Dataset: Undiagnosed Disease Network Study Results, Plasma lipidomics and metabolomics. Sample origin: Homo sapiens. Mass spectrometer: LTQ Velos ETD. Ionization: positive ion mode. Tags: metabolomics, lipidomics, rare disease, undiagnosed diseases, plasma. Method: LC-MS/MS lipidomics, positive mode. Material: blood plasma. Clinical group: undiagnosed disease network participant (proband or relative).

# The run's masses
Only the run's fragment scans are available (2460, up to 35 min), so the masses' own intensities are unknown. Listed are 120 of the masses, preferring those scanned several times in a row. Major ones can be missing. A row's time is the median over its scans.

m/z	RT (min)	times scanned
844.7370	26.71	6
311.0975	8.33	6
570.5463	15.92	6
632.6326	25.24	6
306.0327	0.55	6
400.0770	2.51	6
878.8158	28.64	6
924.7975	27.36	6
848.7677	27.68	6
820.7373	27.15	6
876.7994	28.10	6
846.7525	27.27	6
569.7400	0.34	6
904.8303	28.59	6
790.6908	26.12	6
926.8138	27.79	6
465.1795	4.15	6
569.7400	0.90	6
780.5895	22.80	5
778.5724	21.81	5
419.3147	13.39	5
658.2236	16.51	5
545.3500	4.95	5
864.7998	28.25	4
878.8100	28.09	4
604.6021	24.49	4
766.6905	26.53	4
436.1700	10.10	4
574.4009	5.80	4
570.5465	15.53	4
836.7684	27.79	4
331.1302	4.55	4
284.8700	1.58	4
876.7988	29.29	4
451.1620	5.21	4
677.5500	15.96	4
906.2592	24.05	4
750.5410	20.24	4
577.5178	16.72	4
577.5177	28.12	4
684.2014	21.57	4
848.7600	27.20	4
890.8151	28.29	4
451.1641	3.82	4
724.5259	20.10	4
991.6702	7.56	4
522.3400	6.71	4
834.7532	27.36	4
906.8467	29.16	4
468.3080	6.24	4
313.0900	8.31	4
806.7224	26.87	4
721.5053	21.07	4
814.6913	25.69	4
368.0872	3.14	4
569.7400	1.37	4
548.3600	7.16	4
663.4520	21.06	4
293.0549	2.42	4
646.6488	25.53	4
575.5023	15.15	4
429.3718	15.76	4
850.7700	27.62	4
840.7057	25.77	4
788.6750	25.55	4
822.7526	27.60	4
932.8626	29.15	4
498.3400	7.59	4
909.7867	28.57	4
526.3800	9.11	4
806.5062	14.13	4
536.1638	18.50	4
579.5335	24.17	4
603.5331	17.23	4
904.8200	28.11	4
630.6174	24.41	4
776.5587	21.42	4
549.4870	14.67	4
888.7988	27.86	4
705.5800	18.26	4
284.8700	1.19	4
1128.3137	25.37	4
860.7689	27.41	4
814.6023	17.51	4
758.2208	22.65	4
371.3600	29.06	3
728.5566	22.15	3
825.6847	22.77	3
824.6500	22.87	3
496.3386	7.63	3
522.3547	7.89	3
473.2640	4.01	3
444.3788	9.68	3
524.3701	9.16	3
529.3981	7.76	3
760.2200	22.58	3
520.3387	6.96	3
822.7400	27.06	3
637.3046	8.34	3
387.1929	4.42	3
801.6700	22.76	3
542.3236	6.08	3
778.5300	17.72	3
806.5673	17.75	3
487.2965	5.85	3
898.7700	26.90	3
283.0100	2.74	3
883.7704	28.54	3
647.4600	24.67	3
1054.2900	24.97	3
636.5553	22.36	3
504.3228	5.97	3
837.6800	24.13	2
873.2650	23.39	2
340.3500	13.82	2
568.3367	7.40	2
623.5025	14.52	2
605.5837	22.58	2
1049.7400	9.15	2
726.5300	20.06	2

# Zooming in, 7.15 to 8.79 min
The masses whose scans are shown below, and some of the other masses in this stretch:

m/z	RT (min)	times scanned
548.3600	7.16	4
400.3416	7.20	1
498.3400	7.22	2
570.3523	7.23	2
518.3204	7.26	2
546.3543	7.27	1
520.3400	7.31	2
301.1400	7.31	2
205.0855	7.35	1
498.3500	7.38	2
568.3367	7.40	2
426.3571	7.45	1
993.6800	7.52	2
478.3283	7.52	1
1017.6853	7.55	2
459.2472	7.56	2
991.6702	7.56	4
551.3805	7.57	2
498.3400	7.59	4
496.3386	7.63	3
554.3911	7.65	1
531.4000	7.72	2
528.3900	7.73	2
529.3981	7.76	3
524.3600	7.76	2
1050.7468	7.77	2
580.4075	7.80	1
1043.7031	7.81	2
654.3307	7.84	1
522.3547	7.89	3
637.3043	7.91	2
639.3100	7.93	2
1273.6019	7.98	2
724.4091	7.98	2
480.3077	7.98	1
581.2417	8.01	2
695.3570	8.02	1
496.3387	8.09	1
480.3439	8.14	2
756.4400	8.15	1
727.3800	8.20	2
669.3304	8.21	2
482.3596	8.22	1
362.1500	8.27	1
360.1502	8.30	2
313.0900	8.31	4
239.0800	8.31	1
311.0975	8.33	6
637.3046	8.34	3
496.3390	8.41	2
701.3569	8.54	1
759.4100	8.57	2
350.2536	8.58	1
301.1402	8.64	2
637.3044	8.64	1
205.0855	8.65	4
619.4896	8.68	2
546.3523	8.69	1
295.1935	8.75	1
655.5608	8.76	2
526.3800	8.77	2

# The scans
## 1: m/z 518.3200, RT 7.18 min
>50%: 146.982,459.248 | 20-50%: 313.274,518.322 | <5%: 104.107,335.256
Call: A weak lead: LPC 16:0, C24H50NO7P, [M+Na]+.
Fragment ions: 146.982 C2H5NaO4P+; 313.274 C19H37O3+; 459.248 C21H41NaO7P+ loss of C3H9N; 518.322 C24H50NNaO7P+ (precursor)

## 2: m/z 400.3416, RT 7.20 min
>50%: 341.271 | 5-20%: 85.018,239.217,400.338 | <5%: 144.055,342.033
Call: Composition C23H46NO4+; not identified further.

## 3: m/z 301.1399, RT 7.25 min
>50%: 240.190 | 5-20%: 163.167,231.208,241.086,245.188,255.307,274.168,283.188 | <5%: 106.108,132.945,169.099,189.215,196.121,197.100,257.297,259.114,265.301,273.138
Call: Composition C16H22NaO4+; not identified further. Another ion of the same compound would help confirm this.

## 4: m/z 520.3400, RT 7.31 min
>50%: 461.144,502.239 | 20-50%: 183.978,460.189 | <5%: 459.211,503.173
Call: Composition C26H51NO7P+; not identified further. A better scan would help confirm this. Much of the strong signal is not assigned to this ion.

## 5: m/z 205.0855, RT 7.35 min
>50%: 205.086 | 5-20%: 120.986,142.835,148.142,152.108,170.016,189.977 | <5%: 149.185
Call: Tentative composition C12H13O3+. A better scan would help confirm this.

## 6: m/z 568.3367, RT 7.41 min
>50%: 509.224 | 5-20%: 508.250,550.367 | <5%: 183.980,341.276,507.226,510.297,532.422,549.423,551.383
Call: Composition C28H52NNaO7P+; not identified further. A better scan would help confirm this. Much of the strong signal is not assigned to this ion.

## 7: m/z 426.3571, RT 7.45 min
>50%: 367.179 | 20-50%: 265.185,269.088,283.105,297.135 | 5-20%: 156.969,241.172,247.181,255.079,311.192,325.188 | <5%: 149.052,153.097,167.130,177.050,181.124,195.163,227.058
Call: Tentative composition C25H48NO4+. A better scan would help confirm this. Much of the strong signal is not assigned to this ion.

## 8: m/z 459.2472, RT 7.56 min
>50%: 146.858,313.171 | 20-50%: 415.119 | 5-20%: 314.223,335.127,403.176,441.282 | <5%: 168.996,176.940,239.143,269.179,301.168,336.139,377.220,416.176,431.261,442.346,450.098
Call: Tentative composition C21H41NaO7P+. A better scan would help confirm this.

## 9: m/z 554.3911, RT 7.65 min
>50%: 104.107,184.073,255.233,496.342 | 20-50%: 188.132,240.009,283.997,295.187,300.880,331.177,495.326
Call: Tentative composition C26H57N3O7P+. A better scan would help confirm this.

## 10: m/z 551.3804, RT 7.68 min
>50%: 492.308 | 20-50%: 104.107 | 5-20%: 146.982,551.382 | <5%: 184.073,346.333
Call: Mass differences fit C3H9N to 492.308. Fragments with one fitting formula: 104.107 C5H14NO+. No confident formula. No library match.

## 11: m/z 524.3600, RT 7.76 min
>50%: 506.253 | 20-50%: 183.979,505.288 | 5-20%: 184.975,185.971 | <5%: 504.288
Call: Tentative composition C26H53NO7P+. The selected precursor is its M+2 isotope peak.

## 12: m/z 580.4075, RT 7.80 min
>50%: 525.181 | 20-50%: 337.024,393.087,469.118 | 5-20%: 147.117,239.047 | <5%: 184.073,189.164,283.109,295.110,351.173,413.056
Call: Tentative composition C28H59N3O7P+. A better scan would help confirm this. Much of the strong signal is not assigned to this ion.

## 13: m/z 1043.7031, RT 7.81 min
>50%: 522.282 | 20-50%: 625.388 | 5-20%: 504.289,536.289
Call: Composition C52H105N2O14P2+; not identified further. A better scan would help confirm this. Much of the strong signal is not assigned to this ion.

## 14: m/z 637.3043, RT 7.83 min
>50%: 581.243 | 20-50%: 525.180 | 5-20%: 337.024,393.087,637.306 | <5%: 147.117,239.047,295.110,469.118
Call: Tentative composition C33H51O8P2+. Another ion of the same compound would help confirm this.
Fragment ions: 337.024 C11H15O8P2+; 393.087 C15H23O8P2+; 525.180 C25H35O8P2+; 581.243 C29H43O8P2+ loss of C4H8; 637.306 C33H51O8P2+ (precursor)

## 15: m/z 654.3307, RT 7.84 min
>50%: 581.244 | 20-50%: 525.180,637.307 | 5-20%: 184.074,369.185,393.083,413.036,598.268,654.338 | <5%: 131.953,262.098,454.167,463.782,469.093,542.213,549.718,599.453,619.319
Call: Tentative composition C33H54NO8P2+.
Structure candidates for C33H50O8P2 [M+NH4]+, most likely first: CC(C)(C)c1ccc(OP2(=O)OCC3(CO2)COP(=O)(Oc2ccc(C(C)(C)C)cc2C(C)(C)C)OC3)c(C(C)(C)C)c1 (0.33); other (0.67)
Fragment ions: 184.074 C5H15NO4P+; 525.180 C25H35O8P2+; 581.244 C29H43O8P2+ loss of C4H11N; 598.268 C29H46NO8P2+ loss of C4H8; 637.307 C33H51O8P2+ loss of NH3; 654.338 C33H54NO8P2+ (precursor)

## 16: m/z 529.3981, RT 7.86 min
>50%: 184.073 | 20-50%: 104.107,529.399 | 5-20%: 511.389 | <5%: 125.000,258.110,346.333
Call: Mass differences fit H2O to 511.389. Fragments with one fitting formula: 104.107 C5H14NO+. Formula candidates: C25H58N2O7P+ 0.25. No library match.

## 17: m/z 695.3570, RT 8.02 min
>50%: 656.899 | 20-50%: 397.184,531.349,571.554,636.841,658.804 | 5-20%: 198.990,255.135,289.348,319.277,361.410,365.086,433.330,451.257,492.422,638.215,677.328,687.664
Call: Tentative composition C35H57N2O8P2+. Another ion of the same compound would help confirm this. Much of the strong signal is not assigned to this ion.

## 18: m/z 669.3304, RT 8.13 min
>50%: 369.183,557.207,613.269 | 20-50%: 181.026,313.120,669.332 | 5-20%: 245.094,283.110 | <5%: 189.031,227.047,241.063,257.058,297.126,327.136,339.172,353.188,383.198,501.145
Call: Mass differences fit C4H8 to 613.269. Formula candidates: C34H55O9P2+ 0.16. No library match.

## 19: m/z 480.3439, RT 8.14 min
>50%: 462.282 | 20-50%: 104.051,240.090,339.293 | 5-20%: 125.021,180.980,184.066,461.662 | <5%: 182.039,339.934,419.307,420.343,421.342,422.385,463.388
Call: Tentative composition C24H51NO6P+. A better scan would help confirm this. Much of the strong signal is not assigned to this ion.

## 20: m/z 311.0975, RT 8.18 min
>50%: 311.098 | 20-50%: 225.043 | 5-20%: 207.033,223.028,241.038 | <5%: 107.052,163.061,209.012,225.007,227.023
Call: Reads as siloxane background ion.

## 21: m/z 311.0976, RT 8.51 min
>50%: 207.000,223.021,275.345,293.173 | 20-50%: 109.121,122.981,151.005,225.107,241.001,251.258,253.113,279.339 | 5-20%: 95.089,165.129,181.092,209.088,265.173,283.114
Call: Reads as siloxane background ion. A better scan would help confirm this.

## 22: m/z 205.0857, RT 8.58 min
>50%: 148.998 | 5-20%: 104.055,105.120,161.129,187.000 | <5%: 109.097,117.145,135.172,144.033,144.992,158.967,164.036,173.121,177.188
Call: Tentative composition C12H13O3+. A better scan would help confirm this. Much of the strong signal is not assigned to this ion.

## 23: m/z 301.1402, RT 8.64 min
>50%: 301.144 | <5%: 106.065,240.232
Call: Composition C16H22NaO4+; not identified further. Another ion of the same compound would help confirm this.

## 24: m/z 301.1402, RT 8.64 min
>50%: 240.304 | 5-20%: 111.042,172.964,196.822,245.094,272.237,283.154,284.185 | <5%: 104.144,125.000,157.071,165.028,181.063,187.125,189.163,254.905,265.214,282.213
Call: Composition C16H22NaO4+; not identified further. Another ion of the same compound would help confirm this.

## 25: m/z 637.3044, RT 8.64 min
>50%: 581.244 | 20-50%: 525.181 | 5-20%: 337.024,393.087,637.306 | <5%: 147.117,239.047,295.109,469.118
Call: [M+H]+ of C33H50O8P2; best candidate, uncertain: CC(C)(C)c1ccc(OP2(=O)OCC3(CO2)COP(=O)(Oc2ccc(C(C)(C)C)cc2C(C)(C)C)OC3)c(C(C)(C)C)c1. A better scan would help confirm this.
Structure candidates for C33H50O8P2 [M+H]+, most likely first: CC(C)(C)c1ccc(OP2(=O)OCC3(CO2)COP(=O)(Oc2ccc(C(C)(C)C)cc2C(C)(C)C)OC3)c(C(C)(C)C)c1 (0.58); other (0.42)
Fragment ions: 337.024 C11H15O8P2+; 393.087 C15H23O8P2+; 525.181 C25H35O8P2+; 581.244 C29H43O8P2+ loss of C4H8; 637.306 C33H51O8P2+ (precursor)

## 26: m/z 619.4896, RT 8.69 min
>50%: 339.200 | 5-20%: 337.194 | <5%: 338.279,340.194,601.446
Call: Tentative composition C36H68NaO6+. A better scan would help confirm this. Much of the strong signal is not assigned to this ion.

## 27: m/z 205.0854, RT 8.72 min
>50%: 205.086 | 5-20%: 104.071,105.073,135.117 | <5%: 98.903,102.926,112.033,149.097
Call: Tentative composition C12H13O3+. A better scan would help confirm this.

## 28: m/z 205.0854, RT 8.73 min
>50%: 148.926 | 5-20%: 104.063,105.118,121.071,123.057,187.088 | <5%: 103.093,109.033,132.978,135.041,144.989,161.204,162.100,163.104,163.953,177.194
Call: Tentative composition C12H13O3+. A better scan would help confirm this. Much of the strong signal is not assigned to this ion.

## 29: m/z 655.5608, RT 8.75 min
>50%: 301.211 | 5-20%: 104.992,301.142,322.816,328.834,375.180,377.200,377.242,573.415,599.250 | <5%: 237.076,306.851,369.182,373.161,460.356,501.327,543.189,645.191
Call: Tentative composition C38H75N2O6+. A better scan would help confirm this.
Fragment ions: 301.211 C15H29N2O4+

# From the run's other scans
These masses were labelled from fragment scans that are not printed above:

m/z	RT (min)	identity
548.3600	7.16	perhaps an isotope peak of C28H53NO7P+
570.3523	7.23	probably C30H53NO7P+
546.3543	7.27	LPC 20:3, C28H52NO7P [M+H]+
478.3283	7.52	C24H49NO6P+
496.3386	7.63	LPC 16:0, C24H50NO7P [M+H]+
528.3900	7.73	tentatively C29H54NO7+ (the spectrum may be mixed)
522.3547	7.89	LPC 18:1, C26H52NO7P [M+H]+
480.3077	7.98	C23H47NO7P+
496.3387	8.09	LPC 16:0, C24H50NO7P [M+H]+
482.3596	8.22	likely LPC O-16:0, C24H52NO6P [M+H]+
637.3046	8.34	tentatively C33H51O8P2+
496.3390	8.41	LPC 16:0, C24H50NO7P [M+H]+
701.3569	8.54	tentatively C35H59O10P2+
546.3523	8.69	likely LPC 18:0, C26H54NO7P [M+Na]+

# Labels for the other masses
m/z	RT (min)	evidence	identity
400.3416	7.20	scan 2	probably C23H46NO4+
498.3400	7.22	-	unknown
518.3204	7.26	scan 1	tentatively LPC 16:0, C24H50NO7P [M+Na]+
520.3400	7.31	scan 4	probably C26H51NO7P+ (the spectrum may be mixed)
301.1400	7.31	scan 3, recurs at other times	probably C16H22NaO4+ (perhaps background, or a peak's tail)
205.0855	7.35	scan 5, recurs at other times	tentatively C12H13O3+ (perhaps background, or a peak's tail)
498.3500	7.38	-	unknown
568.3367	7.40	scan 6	probably C28H52NNaO7P+ (the spectrum may be mixed)
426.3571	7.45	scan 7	tentatively C25H48NO4+ (the spectrum may be mixed)
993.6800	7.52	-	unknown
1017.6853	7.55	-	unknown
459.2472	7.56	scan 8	tentatively C21H41NaO7P+
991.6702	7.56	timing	probably [2M+H]+ of the molecule that gives 496.3386 (LPC 16:0)
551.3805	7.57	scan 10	unknown
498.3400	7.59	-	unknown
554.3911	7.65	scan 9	tentatively C26H57N3O7P+
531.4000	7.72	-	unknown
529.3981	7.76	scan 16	unknown
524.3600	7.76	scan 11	perhaps an isotope peak of C26H53NO7P+
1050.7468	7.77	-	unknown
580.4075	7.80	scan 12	tentatively C28H59N3O7P+ (the spectrum may be mixed)
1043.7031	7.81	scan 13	probably C52H105N2O14P2+ (the spectrum may be mixed)
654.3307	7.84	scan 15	tentatively C33H54NO8P2+
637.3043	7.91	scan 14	tentatively C33H51O8P2+
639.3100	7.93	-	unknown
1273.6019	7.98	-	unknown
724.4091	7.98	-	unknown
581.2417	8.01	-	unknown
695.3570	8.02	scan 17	tentatively C35H57N2O8P2+ (the spectrum may be mixed)
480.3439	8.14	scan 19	tentatively C24H51NO6P+ (the spectrum may be mixed)
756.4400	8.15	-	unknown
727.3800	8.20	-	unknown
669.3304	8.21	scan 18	unknown
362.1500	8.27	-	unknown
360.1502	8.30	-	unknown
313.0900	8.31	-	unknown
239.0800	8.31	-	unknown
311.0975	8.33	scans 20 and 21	probably a siloxane background ion
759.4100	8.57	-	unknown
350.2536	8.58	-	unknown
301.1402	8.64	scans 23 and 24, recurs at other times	probably C16H22NaO4+ (perhaps background, or a peak's tail)
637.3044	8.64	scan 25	tentatively CC(C)(C)c1ccc(OP2(=O)OCC3(CO2)COP(=O)(Oc2ccc(C(C)(C)C)cc2C(C)(C)C)OC3)c(C(C)(C)C)c1, C33H50O8P2 [M+H]+, usually a lab contaminant
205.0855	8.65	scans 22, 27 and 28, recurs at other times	tentatively C12H13O3+ (the spectrum may be mixed) (perhaps background, or a peak's tail)
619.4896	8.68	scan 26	tentatively C36H68NaO6+ (the spectrum may be mixed)
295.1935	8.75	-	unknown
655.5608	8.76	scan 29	tentatively C38H75N2O6+
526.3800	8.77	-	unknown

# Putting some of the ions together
- At 7.63 min, 2 masses probably come from one molecule, LPC 16:0 (C24H50NO7P): 496.3386 [M+H]+ and 991.6702 [2M+H]+.